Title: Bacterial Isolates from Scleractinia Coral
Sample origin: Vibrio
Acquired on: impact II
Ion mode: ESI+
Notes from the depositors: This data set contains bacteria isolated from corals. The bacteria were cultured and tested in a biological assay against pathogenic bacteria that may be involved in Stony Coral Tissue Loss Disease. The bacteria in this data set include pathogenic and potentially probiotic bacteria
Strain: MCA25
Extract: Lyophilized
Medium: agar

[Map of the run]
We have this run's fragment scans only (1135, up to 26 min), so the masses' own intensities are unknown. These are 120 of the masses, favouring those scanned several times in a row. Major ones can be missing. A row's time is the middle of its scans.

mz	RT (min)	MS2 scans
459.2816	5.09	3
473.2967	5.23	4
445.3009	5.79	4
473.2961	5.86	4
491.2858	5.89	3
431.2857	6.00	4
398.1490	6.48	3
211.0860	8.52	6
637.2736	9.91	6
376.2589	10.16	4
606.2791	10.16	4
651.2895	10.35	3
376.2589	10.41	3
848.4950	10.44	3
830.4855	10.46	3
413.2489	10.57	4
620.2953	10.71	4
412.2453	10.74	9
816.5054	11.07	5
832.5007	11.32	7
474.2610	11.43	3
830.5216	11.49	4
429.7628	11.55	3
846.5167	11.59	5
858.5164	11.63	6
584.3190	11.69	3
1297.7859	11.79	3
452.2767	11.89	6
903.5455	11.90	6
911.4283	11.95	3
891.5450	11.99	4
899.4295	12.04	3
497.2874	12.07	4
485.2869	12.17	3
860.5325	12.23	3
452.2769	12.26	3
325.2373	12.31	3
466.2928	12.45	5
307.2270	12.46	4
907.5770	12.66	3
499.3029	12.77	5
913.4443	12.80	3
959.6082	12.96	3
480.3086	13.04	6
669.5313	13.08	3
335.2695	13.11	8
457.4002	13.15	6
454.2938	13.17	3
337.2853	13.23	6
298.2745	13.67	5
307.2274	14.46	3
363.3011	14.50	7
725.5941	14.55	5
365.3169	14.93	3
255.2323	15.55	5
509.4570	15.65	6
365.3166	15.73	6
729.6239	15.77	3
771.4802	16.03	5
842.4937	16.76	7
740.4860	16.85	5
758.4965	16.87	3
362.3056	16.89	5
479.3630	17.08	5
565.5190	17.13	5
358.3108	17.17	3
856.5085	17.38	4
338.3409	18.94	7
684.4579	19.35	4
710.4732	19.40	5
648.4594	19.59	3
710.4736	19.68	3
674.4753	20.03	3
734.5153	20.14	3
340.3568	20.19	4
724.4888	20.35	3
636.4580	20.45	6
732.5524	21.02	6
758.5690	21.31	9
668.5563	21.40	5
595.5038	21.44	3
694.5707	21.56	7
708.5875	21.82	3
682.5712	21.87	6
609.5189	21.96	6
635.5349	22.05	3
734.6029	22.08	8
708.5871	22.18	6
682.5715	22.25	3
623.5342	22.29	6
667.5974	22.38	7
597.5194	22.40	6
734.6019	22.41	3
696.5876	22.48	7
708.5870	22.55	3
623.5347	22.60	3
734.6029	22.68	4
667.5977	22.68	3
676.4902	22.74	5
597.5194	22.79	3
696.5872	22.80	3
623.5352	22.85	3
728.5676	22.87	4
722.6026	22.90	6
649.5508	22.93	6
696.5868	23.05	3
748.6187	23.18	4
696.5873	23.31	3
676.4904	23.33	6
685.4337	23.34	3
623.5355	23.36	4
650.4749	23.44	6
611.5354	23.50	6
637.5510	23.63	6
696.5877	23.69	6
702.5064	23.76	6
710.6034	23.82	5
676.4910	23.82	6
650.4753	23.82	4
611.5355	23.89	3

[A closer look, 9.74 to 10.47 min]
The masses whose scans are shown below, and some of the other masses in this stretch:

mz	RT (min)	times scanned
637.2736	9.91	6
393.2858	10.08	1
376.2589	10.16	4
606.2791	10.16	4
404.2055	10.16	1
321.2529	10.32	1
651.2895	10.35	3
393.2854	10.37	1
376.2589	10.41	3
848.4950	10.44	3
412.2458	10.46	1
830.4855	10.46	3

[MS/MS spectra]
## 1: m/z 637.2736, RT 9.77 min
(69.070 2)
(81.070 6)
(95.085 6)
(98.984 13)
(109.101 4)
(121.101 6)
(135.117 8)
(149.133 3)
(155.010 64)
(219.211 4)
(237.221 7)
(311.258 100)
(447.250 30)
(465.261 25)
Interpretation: Low-mass fragments fit 135.117 C10H15+, 95.085 C7H11+, 81.070 C6H9+.

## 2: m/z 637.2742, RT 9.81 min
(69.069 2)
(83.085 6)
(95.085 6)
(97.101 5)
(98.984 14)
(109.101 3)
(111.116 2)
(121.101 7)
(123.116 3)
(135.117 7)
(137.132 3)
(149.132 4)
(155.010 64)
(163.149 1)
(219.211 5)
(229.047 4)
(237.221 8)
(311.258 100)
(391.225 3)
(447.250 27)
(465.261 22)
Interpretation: Low-mass fragments fit 135.117 C10H15+, 121.101 C9H13+, 97.101 C7H13+, 95.085 C7H11+, 83.085 C6H11+. Ranked ion formulas (unconfirmed): C37H42NaO8+, score 0.09.

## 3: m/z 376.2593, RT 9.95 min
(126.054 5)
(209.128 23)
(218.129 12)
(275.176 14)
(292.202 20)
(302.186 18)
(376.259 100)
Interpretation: Tentatively CC(C)(C)C(=O)Nc1cc(NC(=O)C(C)(C)C)cc(NC(=O)C(C)(C)C)c1 (C21H33N3O3, [M+H]+).
Peak assignments:
- m/z 126.054 C6H8NO2+
- m/z 209.128 C11H17N2O2+
- m/z 218.129 C12H16N3O+
- m/z 275.176 C16H23N2O2+
- m/z 292.202 C16H26N3O2+ (loss of C5H8O)
- m/z 302.186 C17H24N3O2+ (loss of C4H10O)
- m/z 376.259 precursor
Candidates for C21H33N3O3 [M+H]+, with the chance of each:
- CC(C)(C)C(=O)Nc1cc(NC(=O)C(C)(C)C)cc(NC(=O)C(C)(C)C)c1, p=0.68
- not listed, p=0.32

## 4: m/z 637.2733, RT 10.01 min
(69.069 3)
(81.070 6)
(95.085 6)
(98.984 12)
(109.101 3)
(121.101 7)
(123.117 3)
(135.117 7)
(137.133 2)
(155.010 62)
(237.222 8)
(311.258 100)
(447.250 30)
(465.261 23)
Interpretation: Low-mass fragments fit 135.117 C10H15+, 121.101 C9H13+, 95.085 C7H11+, 81.070 C6H9+.

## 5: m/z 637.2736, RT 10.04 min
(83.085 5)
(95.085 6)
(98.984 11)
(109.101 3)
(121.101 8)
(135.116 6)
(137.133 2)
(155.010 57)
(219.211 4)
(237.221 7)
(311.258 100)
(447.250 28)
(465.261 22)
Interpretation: Low-mass fragments fit 135.116 C10H15+, 121.101 C9H13+, 95.085 C7H11+, 83.085 C6H11+. Ranked ion formulas (unconfirmed): C37H42NaO8+, score 0.18.

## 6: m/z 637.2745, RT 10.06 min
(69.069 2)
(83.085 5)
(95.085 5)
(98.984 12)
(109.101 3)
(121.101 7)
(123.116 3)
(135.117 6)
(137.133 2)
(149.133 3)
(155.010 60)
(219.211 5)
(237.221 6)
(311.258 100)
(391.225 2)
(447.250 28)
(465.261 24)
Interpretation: Low-mass fragments fit 135.117 C10H15+, 121.101 C9H13+, 95.085 C7H11+, 83.085 C6H11+. Ranked ion formulas (unconfirmed): C37H42NaO8+, score 0.20.

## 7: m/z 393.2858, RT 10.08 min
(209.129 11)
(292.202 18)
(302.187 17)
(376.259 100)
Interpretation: Appears at about the same time as scan 3, and together they fit one molecule, C21H33N3O3, as [M+H]+ there and [M+NH4]+ here. Tentatively CC(C)(C)C(=O)Nc1cc(NC(=O)C(C)(C)C)cc(NC(=O)C(C)(C)C)c1 (C21H33N3O3, [M+NH4]+).
Peak assignments:
- m/z 209.129 C11H17N2O2+
- m/z 292.202 C16H26N3O2+
- m/z 376.259 C21H34N3O3+ (loss of NH3)
Candidates for C21H33N3O3 [M+NH4]+, with the chance of each:
- CC(C)(C)C(=O)Nc1cc(NC(=O)C(C)(C)C)cc(NC(=O)C(C)(C)C)c1, p=0.60
- not listed, p=0.40

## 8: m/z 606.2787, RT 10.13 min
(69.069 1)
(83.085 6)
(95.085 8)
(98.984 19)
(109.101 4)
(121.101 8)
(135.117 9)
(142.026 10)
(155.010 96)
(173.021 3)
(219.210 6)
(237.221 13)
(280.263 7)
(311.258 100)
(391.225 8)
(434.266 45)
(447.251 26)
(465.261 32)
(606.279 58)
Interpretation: Losses from the precursor: C2H8NO4P to 465.261. Low-mass fragments fit 135.117 C10H15+, 121.101 C9H13+, 83.085 C6H11+.

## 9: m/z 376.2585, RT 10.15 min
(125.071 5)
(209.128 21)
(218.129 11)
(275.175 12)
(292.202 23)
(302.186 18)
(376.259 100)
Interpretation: Tentatively CC(C)(C)C(=O)Nc1cc(NC(=O)C(C)(C)C)cc(NC(=O)C(C)(C)C)c1 (C21H33N3O3, [M+H]+).
Peak assignments:
- m/z 125.071 C6H9N2O+
- m/z 209.128 C11H17N2O2+
- m/z 218.129 C12H16N3O+
- m/z 275.175 C16H23N2O2+
- m/z 292.202 C16H26N3O2+ (loss of C5H8O)
- m/z 302.186 C17H24N3O2+ (loss of C4H10O)
- m/z 376.259 precursor
Candidates for C21H33N3O3 [M+H]+, with the chance of each:
- CC(C)(C)C(=O)Nc1cc(NC(=O)C(C)(C)C)cc(NC(=O)C(C)(C)C)c1, p=0.68
- not listed, p=0.32

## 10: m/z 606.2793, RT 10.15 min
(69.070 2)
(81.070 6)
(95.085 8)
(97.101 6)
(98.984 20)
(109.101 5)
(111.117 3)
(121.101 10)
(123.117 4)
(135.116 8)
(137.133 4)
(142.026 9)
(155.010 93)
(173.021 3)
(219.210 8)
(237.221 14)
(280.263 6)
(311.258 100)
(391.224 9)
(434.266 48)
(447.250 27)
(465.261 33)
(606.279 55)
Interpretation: Losses from the precursor: C2H8NO4P to 465.261. Low-mass fragments fit 135.116 C10H15+, 121.101 C9H13+, 109.101 C8H13+, 97.101 C7H13+, 95.085 C7H11+, 81.070 C6H9+.

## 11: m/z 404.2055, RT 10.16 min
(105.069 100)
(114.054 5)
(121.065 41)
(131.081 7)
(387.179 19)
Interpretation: C22H30NO6+; most likely C22H26O6 as [M+NH4]+. No structure assigned.
Peak assignments:
- m/z 105.069 C8H9+
- m/z 121.065 C8H9O+
- m/z 387.179 C22H27O6+ (loss of NH3)
Candidates for C22H26O6 [M+NH4]+, with the chance of each:
- Cc1ccc(C2OC3COC(c4ccc(C)cc4)OC3C(C(O)CO)O2)cc1, p=0.14
- not listed, p=0.86

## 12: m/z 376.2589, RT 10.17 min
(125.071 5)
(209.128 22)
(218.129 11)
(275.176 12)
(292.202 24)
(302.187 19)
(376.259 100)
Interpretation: Tentatively CC(C)(C)C(=O)Nc1cc(NC(=O)C(C)(C)C)cc(NC(=O)C(C)(C)C)c1 (C21H33N3O3, [M+H]+).
Peak assignments:
- m/z 125.071 C6H9N2O+
- m/z 209.128 C11H17N2O2+
- m/z 218.129 C12H16N3O+
- m/z 275.176 C16H23N2O2+
- m/z 292.202 C16H26N3O2+ (loss of C5H8O)
- m/z 302.187 C17H24N3O2+ (loss of C4H10O)
- m/z 376.259 precursor
Candidates for C21H33N3O3 [M+H]+, with the chance of each:
- CC(C)(C)C(=O)Nc1cc(NC(=O)C(C)(C)C)cc(NC(=O)C(C)(C)C)c1, p=0.68
- not listed, p=0.32

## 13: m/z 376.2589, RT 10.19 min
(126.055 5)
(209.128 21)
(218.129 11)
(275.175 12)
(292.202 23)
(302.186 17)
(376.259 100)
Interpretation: Tentatively CC(C)(C)C(=O)Nc1cc(NC(=O)C(C)(C)C)cc(NC(=O)C(C)(C)C)c1 (C21H33N3O3, [M+H]+). Likely class: Benzene and substituted derivatives.
Peak assignments:
- m/z 126.055 C6H8NO2+
- m/z 209.128 C11H17N2O2+
- m/z 218.129 C12H16N3O+
- m/z 275.175 C16H23N2O2+
- m/z 292.202 C16H26N3O2+ (loss of C5H8O)
- m/z 302.186 C17H24N3O2+ (loss of C4H10O)
- m/z 376.259 precursor
Candidates for C21H33N3O3 [M+H]+, with the chance of each:
- CC(C)(C)C(=O)Nc1cc(NC(=O)C(C)(C)C)cc(NC(=O)C(C)(C)C)c1, p=0.68
- not listed, p=0.32

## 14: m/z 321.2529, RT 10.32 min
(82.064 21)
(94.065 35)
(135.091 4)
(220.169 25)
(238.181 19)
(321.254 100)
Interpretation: Best ion formula, uncertain: C19H33N2O2+.
Peak assignments:
- m/z 82.064 C5H8N+
- m/z 94.065 C6H8N+
- m/z 135.091 C8H11N2+
- m/z 220.169 C14H22NO+
- m/z 238.181 C14H24NO2+ (loss of C5H9N)
- m/z 321.254 precursor

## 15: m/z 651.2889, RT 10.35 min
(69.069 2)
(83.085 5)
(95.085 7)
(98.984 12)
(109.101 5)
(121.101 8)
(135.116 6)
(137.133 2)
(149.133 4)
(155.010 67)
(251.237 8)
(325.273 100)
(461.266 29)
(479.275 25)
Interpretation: C26H53O14P2+; most likely C26H52O14P2 as [M+H]+. No structure assigned.
Peak assignments:
- m/z 83.085 C6H11+
- m/z 95.085 C7H11+
- m/z 98.984 H4O4P+
- m/z 109.101 C8H13+
- m/z 121.101 C9H13+
- m/z 135.116 C10H15+
- m/z 149.133 C11H17+
- m/z 155.010 C3H8O5P+
- m/z 251.237 C17H31O+
- m/z 325.273 C20H37O3+
- m/z 461.266 C23H42O7P+
- m/z 479.275 C23H44O8P+
Candidates for C26H52O14P2 [M+H]+, with the chance of each:
- CCCCCCCC=CCCCCCCCC(=O)OCC(O)COP(=O)(O)OCC(O)COP(=O)(O)OCC(O)CO (in silico), p=0.19
- not listed, p=0.81

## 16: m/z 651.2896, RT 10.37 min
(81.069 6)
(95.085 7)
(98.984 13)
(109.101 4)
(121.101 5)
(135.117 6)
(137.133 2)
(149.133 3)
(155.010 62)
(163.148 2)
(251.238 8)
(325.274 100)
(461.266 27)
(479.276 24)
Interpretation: C26H53O14P2+; most likely C26H52O14P2 as [M+H]+. No structure assigned. Likely class: Glycerophospholipids.
Peak assignments:
- m/z 81.069 C6H9+
- m/z 95.085 C7H11+
- m/z 98.984 H4O4P+
- m/z 121.101 C9H13+
- m/z 135.117 C10H15+
- m/z 155.010 C3H8O5P+
- m/z 251.238 C17H31O+
- m/z 325.274 C20H37O3+
- m/z 461.266 C23H42O7P+
- m/z 479.276 C23H44O8P+
Candidates for C26H52O14P2 [M+H]+, with the chance of each:
- CCCCCCCC=CCCCCCCCC(=O)OCC(O)COP(=O)(O)OCC(O)COP(=O)(O)OCC(O)CO (in silico), p=0.19
- not listed, p=0.81

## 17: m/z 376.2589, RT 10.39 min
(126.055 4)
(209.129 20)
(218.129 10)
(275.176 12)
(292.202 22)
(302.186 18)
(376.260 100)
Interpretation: Tentatively CC(C)(C)C(=O)Nc1cc(NC(=O)C(C)(C)C)cc(NC(=O)C(C)(C)C)c1 (C21H33N3O3, [M+H]+).
Peak assignments:
- m/z 126.055 C6H8NO2+
- m/z 209.129 C11H17N2O2+
- m/z 218.129 C12H16N3O+
- m/z 275.176 C16H23N2O2+
- m/z 292.202 C16H26N3O2+ (loss of C5H8O)
- m/z 302.186 C17H24N3O2+ (loss of C4H10O)
- m/z 376.260 precursor
Candidates for C21H33N3O3 [M+H]+, with the chance of each:
- CC(C)(C)C(=O)Nc1cc(NC(=O)C(C)(C)C)cc(NC(=O)C(C)(C)C)c1, p=0.68
- not listed, p=0.32

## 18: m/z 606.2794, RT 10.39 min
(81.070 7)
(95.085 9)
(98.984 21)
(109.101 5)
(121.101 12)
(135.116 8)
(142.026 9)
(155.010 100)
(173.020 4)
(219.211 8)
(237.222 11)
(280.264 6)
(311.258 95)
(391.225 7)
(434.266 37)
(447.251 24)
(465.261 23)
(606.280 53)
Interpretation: Losses from the precursor: C2H8NO4P to 465.261. Low-mass fragments fit 135.116 C10H15+, 121.101 C9H13+, 95.085 C7H11+, 81.070 C6H9+.

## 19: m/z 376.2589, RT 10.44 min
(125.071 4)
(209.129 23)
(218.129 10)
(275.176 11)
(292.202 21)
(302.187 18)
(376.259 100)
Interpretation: Tentatively CC(C)(C)C(=O)Nc1cc(NC(=O)C(C)(C)C)cc(NC(=O)C(C)(C)C)c1 (C21H33N3O3, [M+H]+).
Peak assignments:
- m/z 125.071 C6H9N2O+
- m/z 209.129 C11H17N2O2+
- m/z 218.129 C12H16N3O+
- m/z 275.176 C16H23N2O2+
- m/z 292.202 C16H26N3O2+ (loss of C5H8O)
- m/z 302.187 C17H24N3O2+ (loss of C4H10O)
- m/z 376.259 precursor
Candidates for C21H33N3O3 [M+H]+, with the chance of each:
- CC(C)(C)C(=O)Nc1cc(NC(=O)C(C)(C)C)cc(NC(=O)C(C)(C)C)c1, p=0.68
- not listed, p=0.32

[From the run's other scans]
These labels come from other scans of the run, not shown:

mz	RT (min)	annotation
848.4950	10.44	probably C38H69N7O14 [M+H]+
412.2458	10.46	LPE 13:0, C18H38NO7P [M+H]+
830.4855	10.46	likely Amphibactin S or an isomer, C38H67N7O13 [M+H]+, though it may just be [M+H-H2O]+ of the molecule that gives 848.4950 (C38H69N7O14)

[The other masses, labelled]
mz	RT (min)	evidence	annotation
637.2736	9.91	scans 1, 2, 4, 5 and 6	unassigned
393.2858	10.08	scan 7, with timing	probably [M+NH4]+ of the molecule that gives 376.2589 (C21H33N3O3), usually a lab contaminant
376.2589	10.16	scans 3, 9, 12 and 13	tentatively CC(C)(C)C(=O)Nc1cc(NC(=O)C(C)(C)C)cc(NC(=O)C(C)(C)C)c1, C21H33N3O3 [M+H]+, usually a lab contaminant
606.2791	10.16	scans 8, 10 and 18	unassigned
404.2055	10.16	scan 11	probably C22H26O6 [M+NH4]+
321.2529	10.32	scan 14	tentatively C19H33N2O2+
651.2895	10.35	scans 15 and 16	probably C26H52O14P2 [M+H]+
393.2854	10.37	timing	probably [M+NH4]+ of the molecule that gives 376.2589 (C21H33N3O3), usually a lab contaminant
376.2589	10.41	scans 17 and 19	tentatively CC(C)(C)C(=O)Nc1cc(NC(=O)C(C)(C)C)cc(NC(=O)C(C)(C)C)c1, C21H33N3O3 [M+H]+, usually a lab contaminant

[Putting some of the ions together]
- At 10.16 min, 2 masses probably come from one molecule, tentatively CC(C)(C)C(=O)Nc1cc(NC(=O)C(C)(C)C)cc(NC(=O)C(C)(C)C)c1 (C21H33N3O3), usually a lab contaminant: 376.2589 [M+H]+ and 393.2858 [M+NH4]+.
- At 10.41 min, 2 masses probably come from one molecule, tentatively CC(C)(C)C(=O)Nc1cc(NC(=O)C(C)(C)C)cc(NC(=O)C(C)(C)C)c1 (C21H33N3O3), usually a lab contaminant: 376.2589 [M+H]+ and 393.2854 [M+NH4]+.